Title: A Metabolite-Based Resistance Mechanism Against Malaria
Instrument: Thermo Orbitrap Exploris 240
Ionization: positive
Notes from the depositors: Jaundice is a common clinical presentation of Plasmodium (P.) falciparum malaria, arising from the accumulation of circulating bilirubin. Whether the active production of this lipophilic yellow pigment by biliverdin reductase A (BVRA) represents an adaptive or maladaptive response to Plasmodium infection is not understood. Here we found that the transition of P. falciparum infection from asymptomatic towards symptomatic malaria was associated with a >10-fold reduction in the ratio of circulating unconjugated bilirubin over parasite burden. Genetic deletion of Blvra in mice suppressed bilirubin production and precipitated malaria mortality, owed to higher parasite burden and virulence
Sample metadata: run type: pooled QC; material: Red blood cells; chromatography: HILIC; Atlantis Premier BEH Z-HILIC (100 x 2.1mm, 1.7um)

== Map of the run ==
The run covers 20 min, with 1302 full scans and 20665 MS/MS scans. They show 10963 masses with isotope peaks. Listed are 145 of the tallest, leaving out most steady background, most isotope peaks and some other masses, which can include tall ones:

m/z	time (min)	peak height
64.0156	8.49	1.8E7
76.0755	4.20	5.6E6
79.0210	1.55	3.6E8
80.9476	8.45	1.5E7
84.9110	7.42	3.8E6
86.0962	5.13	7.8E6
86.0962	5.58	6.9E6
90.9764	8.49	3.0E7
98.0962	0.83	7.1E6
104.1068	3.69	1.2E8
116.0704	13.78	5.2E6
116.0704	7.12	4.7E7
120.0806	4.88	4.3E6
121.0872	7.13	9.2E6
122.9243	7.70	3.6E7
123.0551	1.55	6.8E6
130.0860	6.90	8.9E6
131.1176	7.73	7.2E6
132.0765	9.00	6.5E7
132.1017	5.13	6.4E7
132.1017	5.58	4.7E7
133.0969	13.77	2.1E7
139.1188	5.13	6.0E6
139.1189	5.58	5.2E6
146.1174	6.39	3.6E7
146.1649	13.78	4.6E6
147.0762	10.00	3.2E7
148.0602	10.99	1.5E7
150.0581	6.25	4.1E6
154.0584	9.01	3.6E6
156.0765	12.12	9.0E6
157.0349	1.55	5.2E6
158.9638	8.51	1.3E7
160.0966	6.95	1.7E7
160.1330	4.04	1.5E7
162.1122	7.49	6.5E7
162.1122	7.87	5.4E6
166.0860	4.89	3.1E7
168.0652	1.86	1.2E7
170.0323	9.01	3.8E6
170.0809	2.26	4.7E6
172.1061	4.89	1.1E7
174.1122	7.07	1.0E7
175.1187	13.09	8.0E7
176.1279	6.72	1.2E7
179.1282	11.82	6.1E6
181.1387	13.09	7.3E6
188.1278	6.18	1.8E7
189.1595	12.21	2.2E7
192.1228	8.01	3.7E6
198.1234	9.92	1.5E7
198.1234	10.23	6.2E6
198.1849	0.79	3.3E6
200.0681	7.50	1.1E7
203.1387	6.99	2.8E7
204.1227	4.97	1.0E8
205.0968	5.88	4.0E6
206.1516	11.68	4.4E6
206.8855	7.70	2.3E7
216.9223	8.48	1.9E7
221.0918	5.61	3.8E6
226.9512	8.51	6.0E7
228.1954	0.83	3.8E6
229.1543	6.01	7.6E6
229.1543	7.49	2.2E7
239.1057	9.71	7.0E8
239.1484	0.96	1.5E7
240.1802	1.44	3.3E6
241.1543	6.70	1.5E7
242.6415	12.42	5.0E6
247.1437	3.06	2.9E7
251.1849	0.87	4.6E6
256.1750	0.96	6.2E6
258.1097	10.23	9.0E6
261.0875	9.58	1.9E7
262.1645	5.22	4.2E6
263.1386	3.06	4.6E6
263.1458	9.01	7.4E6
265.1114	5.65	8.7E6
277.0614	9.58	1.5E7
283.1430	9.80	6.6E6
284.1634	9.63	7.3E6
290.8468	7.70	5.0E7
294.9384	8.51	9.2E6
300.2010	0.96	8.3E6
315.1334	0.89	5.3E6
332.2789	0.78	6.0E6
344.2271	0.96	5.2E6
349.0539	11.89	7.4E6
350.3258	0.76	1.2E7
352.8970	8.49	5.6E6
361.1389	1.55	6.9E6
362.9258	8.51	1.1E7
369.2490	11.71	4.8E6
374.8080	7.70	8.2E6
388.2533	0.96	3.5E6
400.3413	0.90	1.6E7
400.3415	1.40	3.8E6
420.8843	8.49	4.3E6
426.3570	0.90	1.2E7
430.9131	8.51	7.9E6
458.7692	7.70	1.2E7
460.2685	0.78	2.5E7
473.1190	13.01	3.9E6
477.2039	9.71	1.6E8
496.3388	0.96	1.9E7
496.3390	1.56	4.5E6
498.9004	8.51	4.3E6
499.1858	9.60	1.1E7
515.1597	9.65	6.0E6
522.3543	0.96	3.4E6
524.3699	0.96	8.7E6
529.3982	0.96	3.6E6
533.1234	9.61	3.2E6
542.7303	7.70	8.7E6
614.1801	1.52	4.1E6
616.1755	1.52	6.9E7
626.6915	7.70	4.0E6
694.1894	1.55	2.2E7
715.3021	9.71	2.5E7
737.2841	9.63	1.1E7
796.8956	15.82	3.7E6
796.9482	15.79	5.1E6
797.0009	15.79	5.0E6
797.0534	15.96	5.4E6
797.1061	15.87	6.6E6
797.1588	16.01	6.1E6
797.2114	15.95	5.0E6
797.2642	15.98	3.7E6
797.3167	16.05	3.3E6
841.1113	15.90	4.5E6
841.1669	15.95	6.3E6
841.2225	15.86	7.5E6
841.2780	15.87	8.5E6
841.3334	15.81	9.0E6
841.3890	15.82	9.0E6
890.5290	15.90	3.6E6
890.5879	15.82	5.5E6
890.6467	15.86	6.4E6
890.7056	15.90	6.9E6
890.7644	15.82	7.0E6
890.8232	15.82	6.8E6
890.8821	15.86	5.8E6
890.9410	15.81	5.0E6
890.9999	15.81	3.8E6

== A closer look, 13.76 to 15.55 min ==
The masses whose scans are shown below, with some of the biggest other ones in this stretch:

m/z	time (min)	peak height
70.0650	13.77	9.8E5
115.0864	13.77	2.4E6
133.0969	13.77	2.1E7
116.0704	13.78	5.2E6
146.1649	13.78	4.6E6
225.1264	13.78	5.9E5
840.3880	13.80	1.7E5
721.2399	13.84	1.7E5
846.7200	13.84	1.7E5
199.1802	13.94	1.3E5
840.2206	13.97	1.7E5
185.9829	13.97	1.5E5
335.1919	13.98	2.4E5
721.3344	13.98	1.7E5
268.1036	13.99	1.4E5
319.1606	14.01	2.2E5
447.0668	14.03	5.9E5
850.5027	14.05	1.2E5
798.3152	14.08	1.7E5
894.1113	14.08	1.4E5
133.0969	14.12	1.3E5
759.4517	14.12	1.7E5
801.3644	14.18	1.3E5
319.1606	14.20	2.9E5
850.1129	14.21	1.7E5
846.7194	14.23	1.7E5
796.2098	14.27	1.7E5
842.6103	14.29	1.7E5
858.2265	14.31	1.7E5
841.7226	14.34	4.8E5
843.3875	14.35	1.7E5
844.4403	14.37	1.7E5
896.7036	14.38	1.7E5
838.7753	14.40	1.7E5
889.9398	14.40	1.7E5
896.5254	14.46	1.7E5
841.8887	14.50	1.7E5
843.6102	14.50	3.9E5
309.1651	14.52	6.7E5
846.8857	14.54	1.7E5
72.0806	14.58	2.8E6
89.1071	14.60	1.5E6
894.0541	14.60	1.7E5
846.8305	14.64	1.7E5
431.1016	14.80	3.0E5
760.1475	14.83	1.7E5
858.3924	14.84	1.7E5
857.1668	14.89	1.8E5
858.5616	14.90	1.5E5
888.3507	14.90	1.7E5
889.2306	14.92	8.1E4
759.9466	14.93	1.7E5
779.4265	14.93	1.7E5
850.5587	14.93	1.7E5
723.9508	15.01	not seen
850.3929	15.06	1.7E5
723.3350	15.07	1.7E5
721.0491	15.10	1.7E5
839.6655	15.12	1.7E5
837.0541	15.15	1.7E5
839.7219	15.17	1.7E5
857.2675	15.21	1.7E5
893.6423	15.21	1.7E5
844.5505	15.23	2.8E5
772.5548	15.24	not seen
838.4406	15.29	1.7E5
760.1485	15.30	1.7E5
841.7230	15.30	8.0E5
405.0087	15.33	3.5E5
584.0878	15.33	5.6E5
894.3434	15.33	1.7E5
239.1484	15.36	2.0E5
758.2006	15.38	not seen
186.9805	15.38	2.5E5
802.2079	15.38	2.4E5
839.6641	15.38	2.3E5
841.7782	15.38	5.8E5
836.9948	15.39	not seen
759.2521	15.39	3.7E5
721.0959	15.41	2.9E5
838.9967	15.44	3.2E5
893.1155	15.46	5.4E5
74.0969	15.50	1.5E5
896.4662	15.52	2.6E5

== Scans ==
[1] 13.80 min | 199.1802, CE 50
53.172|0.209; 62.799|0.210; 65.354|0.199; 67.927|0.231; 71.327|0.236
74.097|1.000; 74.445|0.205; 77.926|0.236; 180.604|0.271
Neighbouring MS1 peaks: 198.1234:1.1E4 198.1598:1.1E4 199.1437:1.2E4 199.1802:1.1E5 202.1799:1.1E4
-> Likely formula C11H22N2O ([M+H]+, ion C11H23N2O+). Much of the strong signal is not assigned to this ion.

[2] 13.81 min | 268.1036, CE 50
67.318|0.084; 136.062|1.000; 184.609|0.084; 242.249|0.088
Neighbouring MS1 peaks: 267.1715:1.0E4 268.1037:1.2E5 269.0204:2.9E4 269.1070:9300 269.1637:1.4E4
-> Ion formula C10H14N5O4+; adduct and structure open. A better scan would help confirm this. Confidence 0.97.
Possible structures for C10H13N5O4 [M+H]+ (probability):
- 2-(hydroxymethyl)-5-(2-imino-1H-purin-9-yl)oxolane-3,4-diol, N=c1nc2c(c[nH]1)ncn2C1OC(CO)C(O)C1O, p=0.14
- Adenosine, Nc1ncnc2c1ncn2C1OC(CO)C(O)C1O, p=0.05
- 2-(6-aminopurin-9-yl)oxane-3,4,5-triol, Nc1ncnc2c1ncn2C1OCC(O)C(O)C1O, p=0.04
- other, p=0.77
Peak assignments:
- 136.062 C5H6N5+

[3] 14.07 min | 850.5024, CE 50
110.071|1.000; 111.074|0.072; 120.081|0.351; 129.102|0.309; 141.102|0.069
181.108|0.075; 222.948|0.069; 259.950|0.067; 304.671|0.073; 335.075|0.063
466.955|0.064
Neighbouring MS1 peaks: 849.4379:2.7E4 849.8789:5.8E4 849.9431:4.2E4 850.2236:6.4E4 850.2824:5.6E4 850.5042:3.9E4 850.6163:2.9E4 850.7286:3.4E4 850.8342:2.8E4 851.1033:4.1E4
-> By mass alone: 141.102 C7H13N2O+, 129.102 C6H13N2O+, 120.081 C8H10N+, 110.071 C5H8N3+. Often a marker: 120.081 (phenylalanine immonium), 110.071 (histidine immonium); isomers are possible. Formula: undetermined. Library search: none. The spectrum may be mixed.

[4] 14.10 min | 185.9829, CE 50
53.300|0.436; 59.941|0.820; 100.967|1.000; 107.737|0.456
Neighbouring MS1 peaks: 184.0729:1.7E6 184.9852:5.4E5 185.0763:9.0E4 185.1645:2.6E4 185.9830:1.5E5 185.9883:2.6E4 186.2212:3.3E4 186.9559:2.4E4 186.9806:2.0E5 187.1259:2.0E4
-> Reads as inorganic or metal-containing ion. A better scan would help confirm this. Confidence 0.78.

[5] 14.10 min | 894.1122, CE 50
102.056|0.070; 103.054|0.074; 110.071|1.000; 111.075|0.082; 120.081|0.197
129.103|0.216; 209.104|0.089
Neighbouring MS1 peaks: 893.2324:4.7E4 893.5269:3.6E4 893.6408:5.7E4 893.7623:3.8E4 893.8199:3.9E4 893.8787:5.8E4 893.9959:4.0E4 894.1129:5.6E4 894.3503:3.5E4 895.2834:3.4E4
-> By mass alone: 129.103 C6H13N2O+, 120.081 C8H10N+, 110.071 C5H8N3+, 103.054 C8H7+. Often a marker: 120.081 (phenylalanine immonium), 110.071 (histidine immonium); isomers are possible. Formula: undetermined. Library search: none. The spectrum may be mixed.

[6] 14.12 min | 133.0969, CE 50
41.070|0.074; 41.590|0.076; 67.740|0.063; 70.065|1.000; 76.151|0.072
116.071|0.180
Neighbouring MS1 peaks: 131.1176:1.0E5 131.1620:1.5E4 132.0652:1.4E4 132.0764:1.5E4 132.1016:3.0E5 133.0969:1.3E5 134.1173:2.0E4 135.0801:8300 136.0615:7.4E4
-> Likely formula C5H12N2O2 ([M+H]+, ion C5H13N2O2+). Confidence 0.83.
Possible structures for C5H12N2O2 [M+H]+ (probability):
- Ornithine, NCCCC(N)C(=O)O, p=0.34
- other, p=0.66
Peak assignments:
- 116.071 C5H10NO2+ loss of NH3
- 70.065 C4H8N+ loss of CH5NO2

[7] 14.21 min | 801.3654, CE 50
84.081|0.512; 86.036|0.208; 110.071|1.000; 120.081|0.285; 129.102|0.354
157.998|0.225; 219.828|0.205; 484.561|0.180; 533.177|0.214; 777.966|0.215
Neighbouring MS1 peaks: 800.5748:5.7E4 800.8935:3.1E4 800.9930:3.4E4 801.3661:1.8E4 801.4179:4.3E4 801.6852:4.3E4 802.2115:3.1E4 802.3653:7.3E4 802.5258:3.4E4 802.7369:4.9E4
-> By mass alone: 129.102 C6H13N2O+, 110.071 C5H8N3+, 84.081 C5H10N+. Often a marker: 110.071 (histidine immonium), 84.081 (lysine or pipecolate immonium); isomers are possible. Formula: undetermined. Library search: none. The spectrum may be mixed.

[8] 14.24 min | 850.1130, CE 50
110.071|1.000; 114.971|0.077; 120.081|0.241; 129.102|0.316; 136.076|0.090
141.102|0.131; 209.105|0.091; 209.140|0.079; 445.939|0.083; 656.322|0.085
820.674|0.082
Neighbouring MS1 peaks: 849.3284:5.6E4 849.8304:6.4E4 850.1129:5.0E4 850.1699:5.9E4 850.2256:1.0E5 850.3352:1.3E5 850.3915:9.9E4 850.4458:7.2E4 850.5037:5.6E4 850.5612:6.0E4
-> By mass alone: 141.102 C7H13N2O+, 136.076 C8H10NO+, 129.102 C6H13N2O+, 120.081 C8H10N+, 110.071 C5H8N3+. Often a marker: 120.081 (phenylalanine immonium), 110.071 (histidine immonium); isomers are possible. Formula: undetermined. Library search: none. The spectrum may be mixed.

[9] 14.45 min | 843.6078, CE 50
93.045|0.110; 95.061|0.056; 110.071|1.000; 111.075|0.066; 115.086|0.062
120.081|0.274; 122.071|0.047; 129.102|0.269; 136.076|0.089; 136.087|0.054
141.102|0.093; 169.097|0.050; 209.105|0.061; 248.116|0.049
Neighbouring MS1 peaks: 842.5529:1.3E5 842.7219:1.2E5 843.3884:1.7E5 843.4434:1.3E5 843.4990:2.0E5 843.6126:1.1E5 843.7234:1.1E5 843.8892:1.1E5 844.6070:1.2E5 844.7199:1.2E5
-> By mass alone: 169.097 C8H13N2O2+, 141.102 C7H13N2O+, 136.087 C7H10N3+, 136.076 C8H10NO+, 129.102 C6H13N2O+, 120.081 C8H10N+, 115.086 C5H11N2O+, 110.071 C5H8N3+, 95.061 C5H7N2+, 93.045 C5H5N2+. Often a marker: 120.081 (phenylalanine immonium), 110.071 (histidine immonium); isomers are possible. Formula: undetermined. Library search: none. The spectrum may be mixed.

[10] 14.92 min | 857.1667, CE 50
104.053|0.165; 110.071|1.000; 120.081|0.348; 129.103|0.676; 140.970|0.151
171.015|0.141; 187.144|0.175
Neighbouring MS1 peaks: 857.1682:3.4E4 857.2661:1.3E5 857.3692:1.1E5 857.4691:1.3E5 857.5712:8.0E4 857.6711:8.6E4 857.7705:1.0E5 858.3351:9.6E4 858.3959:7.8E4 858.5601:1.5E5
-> By mass alone: 120.081 C8H10N+, 110.071 C5H8N3+. Often a marker: 120.081 (phenylalanine immonium), 110.071 (histidine immonium); isomers are possible. Formula: undetermined. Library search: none. The spectrum may be mixed.

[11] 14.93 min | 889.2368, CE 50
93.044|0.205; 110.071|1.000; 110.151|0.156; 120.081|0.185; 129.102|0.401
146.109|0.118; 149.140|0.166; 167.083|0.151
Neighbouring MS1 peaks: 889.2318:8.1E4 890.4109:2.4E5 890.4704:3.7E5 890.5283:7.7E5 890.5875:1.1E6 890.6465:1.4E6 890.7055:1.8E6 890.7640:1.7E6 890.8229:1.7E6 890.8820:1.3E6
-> By mass alone: 149.140 C5H17N4O+, 129.102 C6H13N2O+, 120.081 C8H10N+, 110.071 C5H8N3+, 93.044 C5H5N2+. Often a marker: 120.081 (phenylalanine immonium), 110.071 (histidine immonium); isomers are possible. Formula: undetermined. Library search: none. The spectrum may be mixed.

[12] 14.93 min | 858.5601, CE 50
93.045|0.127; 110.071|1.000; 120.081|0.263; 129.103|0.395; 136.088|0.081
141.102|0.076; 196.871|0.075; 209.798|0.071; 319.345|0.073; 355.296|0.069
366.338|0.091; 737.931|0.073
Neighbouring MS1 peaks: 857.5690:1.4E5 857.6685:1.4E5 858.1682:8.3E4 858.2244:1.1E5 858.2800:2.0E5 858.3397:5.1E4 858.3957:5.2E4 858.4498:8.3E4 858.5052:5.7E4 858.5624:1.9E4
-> By mass alone: 141.102 C7H13N2O+, 129.103 C6H13N2O+, 120.081 C8H10N+, 110.071 C5H8N3+, 93.045 C5H5N2+. Often a marker: 120.081 (phenylalanine immonium), 110.071 (histidine immonium); isomers are possible. Formula: undetermined. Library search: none. The spectrum may be mixed.

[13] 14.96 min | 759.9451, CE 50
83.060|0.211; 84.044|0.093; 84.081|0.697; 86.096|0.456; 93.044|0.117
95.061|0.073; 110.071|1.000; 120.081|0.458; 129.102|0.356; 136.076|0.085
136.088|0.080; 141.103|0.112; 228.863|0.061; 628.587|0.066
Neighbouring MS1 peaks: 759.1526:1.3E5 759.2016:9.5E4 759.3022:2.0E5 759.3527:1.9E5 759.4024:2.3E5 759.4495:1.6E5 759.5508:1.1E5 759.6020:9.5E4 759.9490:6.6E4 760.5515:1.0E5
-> By mass alone: 136.076 C8H10NO+, 129.102 C6H13N2O+, 120.081 C8H10N+, 110.071 C5H8N3+, 93.044 C5H5N2+, 86.096 C5H12N+, 84.081 C5H10N+, 84.044 C4H6NO+, 83.060 C4H7N2+. Often a marker: 120.081 (phenylalanine immonium), 110.071 (histidine immonium), 86.096 (leucine or isoleucine immonium); isomers are possible. Formula: undetermined. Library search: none. The spectrum may be mixed.

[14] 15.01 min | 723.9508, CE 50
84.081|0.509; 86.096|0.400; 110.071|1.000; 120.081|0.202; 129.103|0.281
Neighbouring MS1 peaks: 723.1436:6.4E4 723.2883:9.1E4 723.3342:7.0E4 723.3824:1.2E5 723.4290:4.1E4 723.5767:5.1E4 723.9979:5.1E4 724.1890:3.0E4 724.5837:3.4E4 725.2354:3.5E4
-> By mass alone: 120.081 C8H10N+, 110.071 C5H8N3+, 86.096 C5H12N+, 84.081 C5H10N+. Often a marker: 120.081 (phenylalanine immonium), 110.071 (histidine immonium), 86.096 (leucine or isoleucine immonium); isomers are possible. Formula: undetermined. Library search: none.

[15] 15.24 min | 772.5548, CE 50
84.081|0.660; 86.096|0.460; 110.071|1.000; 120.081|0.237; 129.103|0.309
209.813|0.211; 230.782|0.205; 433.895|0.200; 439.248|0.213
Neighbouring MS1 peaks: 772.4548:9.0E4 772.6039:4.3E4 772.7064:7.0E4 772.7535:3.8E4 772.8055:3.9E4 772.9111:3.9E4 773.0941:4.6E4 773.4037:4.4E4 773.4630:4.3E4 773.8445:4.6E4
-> By mass alone: 129.103 C6H13N2O+, 120.081 C8H10N+, 110.071 C5H8N3+, 86.096 C5H12N+, 84.081 C5H10N+. Often a marker: 120.081 (phenylalanine immonium), 110.071 (histidine immonium), 86.096 (leucine or isoleucine immonium); isomers are possible. Formula: undetermined. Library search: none.

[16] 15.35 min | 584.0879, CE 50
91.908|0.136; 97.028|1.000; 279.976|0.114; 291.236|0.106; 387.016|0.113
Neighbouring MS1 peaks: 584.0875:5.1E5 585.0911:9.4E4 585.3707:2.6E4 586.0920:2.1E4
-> Ion formula C15H28N3O17P2+; adduct and structure open. Confidence 0.90. Class: Pyrimidine nucleotides.
Possible structures for C15H24N2O17P2 [M+NH4]+ (probability):
- O=c1ccn(C2OC(COP(=O)(O)OP(=O)(O)OC3OC(C(O)CO)C(O)C3O)C(O)C2O)c(=O)[nH]1, p=0.13
- Uridine diphosphate glucose, O=c1nc(O)ccn1C1OC(COP(=O)(O)OP(=O)(O)OC2OC(CO)C(O)C(O)C2O)C(O)C1O, p=0.05
- O=c1ccn(C2OC(COP(=O)(O)OP(=O)(O)OCC3(O)OC(CO)C(O)C3O)C(O)C2O)c(=O)[nH]1, p=0.04
- O=c1ccn(C2OC(COP(=O)(OC3OC(CO)C(O)C(O)C3O)OP(=O)(O)O)C(O)C2O)c(=O)[nH]1, p=0.04
- O=c1ccn(C2OC(COP(=O)(O)OP(=O)(O)OC3C(O)C(O)C(O)C(O)C3O)C(O)C2O)c(=O)[nH]1, p=0.03
- other, p=0.71
Peak assignments:
- 97.028 C5H5O2+

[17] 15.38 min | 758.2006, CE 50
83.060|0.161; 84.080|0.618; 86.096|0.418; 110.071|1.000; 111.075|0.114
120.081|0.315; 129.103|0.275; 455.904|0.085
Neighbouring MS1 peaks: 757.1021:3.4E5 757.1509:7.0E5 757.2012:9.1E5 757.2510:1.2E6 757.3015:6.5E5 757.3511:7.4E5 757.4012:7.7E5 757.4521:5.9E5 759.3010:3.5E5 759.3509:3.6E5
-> By mass alone: 129.103 C6H13N2O+, 110.071 C5H8N3+, 86.096 C5H12N+, 84.080 C5H10N+, 83.060 C4H7N2+. Often a marker: 110.071 (histidine immonium), 86.096 (leucine or isoleucine immonium), 84.080 (lysine or pipecolate immonium); isomers are possible. Formula: undetermined. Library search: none.

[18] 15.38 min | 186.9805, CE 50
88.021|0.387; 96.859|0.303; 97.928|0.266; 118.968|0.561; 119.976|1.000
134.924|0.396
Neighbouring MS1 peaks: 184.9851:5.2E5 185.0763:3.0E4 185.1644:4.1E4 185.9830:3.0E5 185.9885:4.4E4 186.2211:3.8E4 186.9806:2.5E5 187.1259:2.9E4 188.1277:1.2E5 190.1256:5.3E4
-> Reads as inorganic or metal-containing ion. Confidence 0.80.

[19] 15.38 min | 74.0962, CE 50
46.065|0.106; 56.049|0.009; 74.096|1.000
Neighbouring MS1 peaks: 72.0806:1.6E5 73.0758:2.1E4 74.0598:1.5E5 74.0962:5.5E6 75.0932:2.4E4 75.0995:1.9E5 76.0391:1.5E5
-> Ion formula C4H12N+; adduct and structure open. Confidence 1.00. Class: Organonitrogen compounds.
Peak assignments:
- 74.096 C4H12N+ precursor
- 46.065 C2H8N+ loss of C2H4

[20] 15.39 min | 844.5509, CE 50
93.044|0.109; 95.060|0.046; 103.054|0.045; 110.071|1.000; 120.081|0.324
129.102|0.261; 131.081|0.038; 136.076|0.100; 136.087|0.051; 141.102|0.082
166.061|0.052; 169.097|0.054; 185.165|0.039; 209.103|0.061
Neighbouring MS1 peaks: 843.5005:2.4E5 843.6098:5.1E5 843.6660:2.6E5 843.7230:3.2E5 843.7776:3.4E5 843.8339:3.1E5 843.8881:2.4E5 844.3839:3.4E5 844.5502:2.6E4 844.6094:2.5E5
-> By mass alone: 169.097 C8H13N2O2+, 141.102 C7H13N2O+, 136.076 C8H10NO+, 129.102 C6H13N2O+, 120.081 C8H10N+, 110.071 C5H8N3+, 93.044 C5H5N2+. Often a marker: 120.081 (phenylalanine immonium), 110.071 (histidine immonium); isomers are possible. Formula: undetermined. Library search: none. The spectrum may be mixed.

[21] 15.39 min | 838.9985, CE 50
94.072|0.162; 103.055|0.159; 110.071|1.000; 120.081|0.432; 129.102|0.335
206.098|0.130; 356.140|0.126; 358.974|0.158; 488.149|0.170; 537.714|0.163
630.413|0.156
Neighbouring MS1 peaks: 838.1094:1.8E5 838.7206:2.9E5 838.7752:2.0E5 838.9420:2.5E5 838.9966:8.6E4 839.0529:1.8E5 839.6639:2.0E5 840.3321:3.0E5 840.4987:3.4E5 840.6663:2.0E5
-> By mass alone: 129.102 C6H13N2O+, 120.081 C8H10N+, 110.071 C5H8N3+. Often a marker: 120.081 (phenylalanine immonium), 110.071 (histidine immonium); isomers are possible. Formula: undetermined. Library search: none. The spectrum may be mixed.

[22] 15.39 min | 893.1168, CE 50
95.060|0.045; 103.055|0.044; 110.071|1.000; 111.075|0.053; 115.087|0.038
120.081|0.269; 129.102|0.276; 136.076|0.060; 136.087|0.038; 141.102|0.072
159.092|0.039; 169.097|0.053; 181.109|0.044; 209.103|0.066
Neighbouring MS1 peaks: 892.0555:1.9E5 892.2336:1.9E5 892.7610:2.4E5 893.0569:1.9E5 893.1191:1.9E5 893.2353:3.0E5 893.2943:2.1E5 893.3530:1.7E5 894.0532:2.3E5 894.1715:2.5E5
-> By mass alone: 169.097 C8H13N2O2+, 141.102 C7H13N2O+, 136.076 C8H10NO+, 129.102 C6H13N2O+, 120.081 C8H10N+, 110.071 C5H8N3+. Often a marker: 120.081 (phenylalanine immonium), 110.071 (histidine immonium); isomers are possible. Formula: undetermined. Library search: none. The spectrum may be mixed.

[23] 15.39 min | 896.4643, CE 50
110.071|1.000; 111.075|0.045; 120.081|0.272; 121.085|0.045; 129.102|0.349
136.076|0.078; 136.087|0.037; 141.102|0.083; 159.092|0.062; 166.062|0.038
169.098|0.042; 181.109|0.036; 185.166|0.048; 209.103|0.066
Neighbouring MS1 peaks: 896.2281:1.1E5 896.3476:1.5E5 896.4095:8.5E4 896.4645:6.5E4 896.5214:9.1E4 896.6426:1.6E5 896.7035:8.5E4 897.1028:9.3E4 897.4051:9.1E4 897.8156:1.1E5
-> By mass alone: 141.102 C7H13N2O+, 136.076 C8H10NO+, 129.102 C6H13N2O+, 120.081 C8H10N+, 110.071 C5H8N3+. Often a marker: 120.081 (phenylalanine immonium), 110.071 (histidine immonium); isomers are possible. Formula: undetermined. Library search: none. The spectrum may be mixed.

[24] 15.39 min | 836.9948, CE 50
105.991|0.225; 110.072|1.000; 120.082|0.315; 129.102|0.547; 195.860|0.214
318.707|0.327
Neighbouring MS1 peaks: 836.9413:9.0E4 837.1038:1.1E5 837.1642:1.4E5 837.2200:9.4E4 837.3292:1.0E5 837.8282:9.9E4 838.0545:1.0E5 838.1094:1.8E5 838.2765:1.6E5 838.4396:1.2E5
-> By mass alone: 129.102 C6H13N2O+, 110.072 C5H8N3+. Often a marker: 110.072 (histidine immonium); isomers are possible. Formula: undetermined. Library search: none.

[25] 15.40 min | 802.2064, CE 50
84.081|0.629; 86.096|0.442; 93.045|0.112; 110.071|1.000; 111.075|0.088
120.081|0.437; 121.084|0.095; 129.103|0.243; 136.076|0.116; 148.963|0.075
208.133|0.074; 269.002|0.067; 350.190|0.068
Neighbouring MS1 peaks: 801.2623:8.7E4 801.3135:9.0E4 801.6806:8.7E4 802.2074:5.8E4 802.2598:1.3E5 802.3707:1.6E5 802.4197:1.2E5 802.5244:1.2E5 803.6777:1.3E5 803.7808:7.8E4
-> By mass alone: 136.076 C8H10NO+, 120.081 C8H10N+, 110.071 C5H8N3+, 93.045 C5H5N2+, 86.096 C5H12N+, 84.081 C5H10N+. Often a marker: 120.081 (phenylalanine immonium), 110.071 (histidine immonium), 86.096 (leucine or isoleucine immonium); isomers are possible. Formula: undetermined. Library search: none. The spectrum may be mixed.

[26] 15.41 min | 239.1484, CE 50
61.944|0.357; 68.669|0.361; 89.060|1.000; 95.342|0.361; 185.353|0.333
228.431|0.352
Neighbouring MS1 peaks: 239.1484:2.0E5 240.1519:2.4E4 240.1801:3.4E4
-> Ion formula C10H23O6+; adduct and structure open. A better scan would help confirm this. Much of the strong signal is not assigned to this ion.

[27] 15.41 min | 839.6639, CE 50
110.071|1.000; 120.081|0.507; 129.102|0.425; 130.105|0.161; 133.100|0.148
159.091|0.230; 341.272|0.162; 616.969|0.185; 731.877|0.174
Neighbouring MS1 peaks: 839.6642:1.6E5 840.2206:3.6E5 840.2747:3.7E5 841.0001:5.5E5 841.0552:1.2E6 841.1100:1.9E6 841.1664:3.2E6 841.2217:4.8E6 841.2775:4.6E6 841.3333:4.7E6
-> By mass alone: 159.091 C10H11N2+, 129.102 C6H13N2O+, 120.081 C8H10N+, 110.071 C5H8N3+. Often a marker: 159.091 (tryptophan immonium), 120.081 (phenylalanine immonium), 110.071 (histidine immonium); isomers are possible. Formula: undetermined. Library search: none. The spectrum may be mixed.

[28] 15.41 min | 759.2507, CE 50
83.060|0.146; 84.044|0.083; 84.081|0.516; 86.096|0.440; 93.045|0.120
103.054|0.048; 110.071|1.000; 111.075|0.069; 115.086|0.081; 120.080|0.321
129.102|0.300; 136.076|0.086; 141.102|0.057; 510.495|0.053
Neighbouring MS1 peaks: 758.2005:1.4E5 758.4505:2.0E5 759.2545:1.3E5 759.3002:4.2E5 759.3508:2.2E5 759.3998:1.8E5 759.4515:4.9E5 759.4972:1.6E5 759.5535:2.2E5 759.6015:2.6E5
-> By mass alone: 141.102 C7H13N2O+, 136.076 C8H10NO+, 129.102 C6H13N2O+, 120.080 C8H10N+, 115.086 C5H11N2O+, 110.071 C5H8N3+, 93.045 C5H5N2+, 86.096 C5H12N+, 84.081 C5H10N+, 84.044 C4H6NO+, 83.060 C4H7N2+. Often a marker: 120.080 (phenylalanine immonium), 110.071 (histidine immonium), 86.096 (leucine or isoleucine immonium); isomers are possible. Formula: undetermined. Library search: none. The spectrum may be mixed.

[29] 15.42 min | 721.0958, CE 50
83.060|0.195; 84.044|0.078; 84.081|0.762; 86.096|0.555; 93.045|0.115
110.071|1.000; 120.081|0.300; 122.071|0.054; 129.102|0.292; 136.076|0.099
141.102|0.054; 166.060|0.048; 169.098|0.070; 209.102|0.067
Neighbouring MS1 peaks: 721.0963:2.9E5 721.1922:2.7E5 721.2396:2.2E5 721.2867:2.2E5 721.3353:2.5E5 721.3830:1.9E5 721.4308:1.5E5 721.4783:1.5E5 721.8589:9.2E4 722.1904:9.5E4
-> By mass alone: 141.102 C7H13N2O+, 136.076 C8H10NO+, 129.102 C6H13N2O+, 122.071 C6H8N3+, 120.081 C8H10N+, 110.071 C5H8N3+, 93.045 C5H5N2+, 86.096 C5H12N+, 84.081 C5H10N+, 84.044 C4H6NO+, 83.060 C4H7N2+. Often a marker: 120.081 (phenylalanine immonium), 110.071 (histidine immonium), 86.096 (leucine or isoleucine immonium); isomers are possible. Formula: undetermined. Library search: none. The spectrum may be mixed.

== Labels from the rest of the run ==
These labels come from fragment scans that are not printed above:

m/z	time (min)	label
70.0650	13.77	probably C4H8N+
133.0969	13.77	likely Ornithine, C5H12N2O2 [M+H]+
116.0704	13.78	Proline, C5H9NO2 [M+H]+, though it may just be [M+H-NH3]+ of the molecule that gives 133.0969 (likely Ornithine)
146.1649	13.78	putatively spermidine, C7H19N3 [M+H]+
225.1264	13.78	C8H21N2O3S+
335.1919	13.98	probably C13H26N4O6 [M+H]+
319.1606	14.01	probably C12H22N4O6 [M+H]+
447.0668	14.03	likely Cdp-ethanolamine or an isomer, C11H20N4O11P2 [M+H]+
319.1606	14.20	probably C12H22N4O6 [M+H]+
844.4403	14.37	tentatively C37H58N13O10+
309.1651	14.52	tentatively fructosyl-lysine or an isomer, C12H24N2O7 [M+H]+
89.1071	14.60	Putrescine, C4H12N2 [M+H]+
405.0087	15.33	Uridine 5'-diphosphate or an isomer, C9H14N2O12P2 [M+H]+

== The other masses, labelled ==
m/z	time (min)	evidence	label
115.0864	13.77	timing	probably [M+H-H2O]+ of the molecule that gives 133.0969 (likely Ornithine)
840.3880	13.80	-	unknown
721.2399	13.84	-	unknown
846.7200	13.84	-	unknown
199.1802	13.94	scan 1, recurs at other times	probably C11H22N2O [M+H]+ (the spectrum may be mixed) (perhaps background, or a peak's tail)
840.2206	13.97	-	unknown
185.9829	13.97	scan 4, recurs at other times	probably an inorganic or metal-containing ion (perhaps background, or a peak's tail)
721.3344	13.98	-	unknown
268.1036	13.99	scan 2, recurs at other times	probably C10H14N5O4+ (perhaps background, or a peak's tail)
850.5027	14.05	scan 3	unknown
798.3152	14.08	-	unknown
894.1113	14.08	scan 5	unknown
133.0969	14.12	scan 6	probably C5H12N2O2 [M+H]+
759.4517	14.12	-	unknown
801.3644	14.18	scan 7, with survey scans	probably an isotope peak of 799.3687
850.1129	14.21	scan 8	unknown
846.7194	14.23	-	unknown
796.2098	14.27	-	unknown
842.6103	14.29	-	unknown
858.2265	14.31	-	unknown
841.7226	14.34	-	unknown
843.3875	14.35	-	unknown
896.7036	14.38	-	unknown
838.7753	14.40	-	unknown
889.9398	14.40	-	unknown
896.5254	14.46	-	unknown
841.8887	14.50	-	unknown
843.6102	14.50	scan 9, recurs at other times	unknown (perhaps background, or a peak's tail)
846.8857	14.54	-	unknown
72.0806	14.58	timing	probably [M+H-NH3]+ of the molecule that gives 89.1071 (Putrescine)
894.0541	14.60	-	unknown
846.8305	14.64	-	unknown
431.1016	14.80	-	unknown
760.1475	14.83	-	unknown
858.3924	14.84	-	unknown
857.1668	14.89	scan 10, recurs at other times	unknown (perhaps background, or a peak's tail)
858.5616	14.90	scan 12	unknown
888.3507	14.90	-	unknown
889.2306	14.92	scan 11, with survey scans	probably an isotope peak of 887.2325
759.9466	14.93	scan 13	unknown
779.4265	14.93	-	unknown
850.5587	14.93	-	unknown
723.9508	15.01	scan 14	unknown
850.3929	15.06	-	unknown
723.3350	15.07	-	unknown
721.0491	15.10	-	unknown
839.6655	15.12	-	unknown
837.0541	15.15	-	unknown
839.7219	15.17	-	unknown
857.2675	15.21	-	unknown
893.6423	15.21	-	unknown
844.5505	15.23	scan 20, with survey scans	probably an isotope peak of 843.8894
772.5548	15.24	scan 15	unknown
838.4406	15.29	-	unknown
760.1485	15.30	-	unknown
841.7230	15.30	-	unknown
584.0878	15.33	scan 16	C15H28N3O17P2+
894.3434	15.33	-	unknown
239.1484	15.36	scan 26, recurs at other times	probably C10H23O6+ (the spectrum may be mixed) (perhaps background, or a peak's tail)
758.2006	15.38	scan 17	unknown
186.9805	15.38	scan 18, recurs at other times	probably an inorganic or metal-containing ion (perhaps background, or a peak's tail)
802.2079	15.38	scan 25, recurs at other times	unknown (perhaps background, or a peak's tail)
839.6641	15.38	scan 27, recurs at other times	unknown (perhaps background, or a peak's tail)
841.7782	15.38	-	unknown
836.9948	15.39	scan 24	unknown
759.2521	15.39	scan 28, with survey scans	probably an isotope peak of 757.2511
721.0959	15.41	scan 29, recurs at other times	unknown (perhaps background, or a peak's tail)
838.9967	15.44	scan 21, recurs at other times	unknown (perhaps background, or a peak's tail)
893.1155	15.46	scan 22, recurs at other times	unknown (perhaps background, or a peak's tail)
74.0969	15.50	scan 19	C4H12N+
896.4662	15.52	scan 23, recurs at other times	unknown (perhaps background, or a peak's tail)

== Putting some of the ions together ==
- At 13.77 min, 2 masses probably come from one molecule, likely Ornithine (C5H12N2O2): 133.0969 [M+H]+ and 115.0864 [M+H-H2O]+.
- At 14.60 min, 2 masses probably come from one molecule, Putrescine (C4H12N2): 89.1071 [M+H]+ and 72.0806 [M+H-NH3]+.